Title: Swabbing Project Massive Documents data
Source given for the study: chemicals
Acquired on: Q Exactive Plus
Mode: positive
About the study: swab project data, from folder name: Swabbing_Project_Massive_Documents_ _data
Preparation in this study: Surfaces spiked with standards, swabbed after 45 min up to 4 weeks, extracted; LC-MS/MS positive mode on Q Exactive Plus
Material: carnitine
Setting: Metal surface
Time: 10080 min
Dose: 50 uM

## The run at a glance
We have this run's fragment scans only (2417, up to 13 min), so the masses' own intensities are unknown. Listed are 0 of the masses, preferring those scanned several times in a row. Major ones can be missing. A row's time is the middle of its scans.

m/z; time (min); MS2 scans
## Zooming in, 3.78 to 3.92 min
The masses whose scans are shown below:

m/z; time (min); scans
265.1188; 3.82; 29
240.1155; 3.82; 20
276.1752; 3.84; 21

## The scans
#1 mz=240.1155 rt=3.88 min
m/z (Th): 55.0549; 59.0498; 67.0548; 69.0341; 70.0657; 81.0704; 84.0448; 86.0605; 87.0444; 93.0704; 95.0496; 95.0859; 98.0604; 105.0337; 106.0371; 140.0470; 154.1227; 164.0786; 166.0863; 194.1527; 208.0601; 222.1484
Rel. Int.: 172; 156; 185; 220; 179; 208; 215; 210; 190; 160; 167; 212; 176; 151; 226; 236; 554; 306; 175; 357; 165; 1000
Low-mass fragments fit 95.0859 C7H11+, 93.0704 C7H9+, 86.0605 C4H8NO+, 84.0448 C4H6NO+, 81.0704 C6H9+, 70.0657 C4H8N+, 69.0341 C4H5O+, 67.0548 C5H7+, 59.0498 C3H7O+, 55.0549 C4H7+. Commonly read as 84.0448 (glutamate or glutamine fragment), 70.0657 (proline immonium), though other structures fit. Formula: undetermined. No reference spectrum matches.

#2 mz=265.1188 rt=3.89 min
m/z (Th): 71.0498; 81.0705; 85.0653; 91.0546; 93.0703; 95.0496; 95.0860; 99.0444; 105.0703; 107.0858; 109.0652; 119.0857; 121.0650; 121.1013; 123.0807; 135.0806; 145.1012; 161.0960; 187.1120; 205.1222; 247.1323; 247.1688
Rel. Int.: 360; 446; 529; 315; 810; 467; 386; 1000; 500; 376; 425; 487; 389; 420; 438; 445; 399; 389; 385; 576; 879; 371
Likely Phenylacetylglutamine, NC(=O)CCC(NC(=O)Cc1ccccc1)C(=O)O (C13H16N2O4, [M+H]+). Class: Carboxylic acids and derivatives. This scan alone may not settle the call.
Possible structures for C13H16N2O4 [M+H]+ (probability): Phenylacetylglutamine, NC(=O)CCC(NC(=O)Cc1ccccc1)C(=O)O, p=75% | none of these, p=25%
Annotated peaks: 161.0960 C11H13O+ | 145.1012 C11H13+ | 135.0806 C9H11O+ | 121.1013 C9H13+ | 121.0650 C8H9O+ (*C(=O)Cc1ccccc1) | 119.0857 C9H11+ | 109.0652 C7H9O+ | 107.0858 C8H11+ | 105.0703 C8H9+ | 99.0444 C5H7O2+ | 95.0860 C7H11+ | 95.0496 C6H7O+ | 93.0703 C7H9+ (*Cc1ccccc1) | 91.0546 C7H7+ benzyl/tropylium | 85.0653 C5H9O+ | 81.0705 C6H9+ | 71.0498 C4H7O+

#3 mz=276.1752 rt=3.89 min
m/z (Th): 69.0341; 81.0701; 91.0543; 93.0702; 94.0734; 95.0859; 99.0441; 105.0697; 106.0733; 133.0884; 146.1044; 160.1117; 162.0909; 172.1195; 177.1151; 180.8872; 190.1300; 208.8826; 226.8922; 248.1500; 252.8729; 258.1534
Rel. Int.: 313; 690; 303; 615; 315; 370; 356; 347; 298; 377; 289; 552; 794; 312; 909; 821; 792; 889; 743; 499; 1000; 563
Tentative composition C20H22N+. This scan alone may not settle the call.

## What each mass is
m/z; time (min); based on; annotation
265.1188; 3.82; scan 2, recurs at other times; likely Phenylacetylglutamine, C13H16N2O4 [M+H]+ (perhaps background, or a peak's tail)
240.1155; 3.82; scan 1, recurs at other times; not assigned (perhaps background, or a peak's tail)
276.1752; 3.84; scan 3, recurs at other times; tentatively C20H22N+ (perhaps background, or a peak's tail)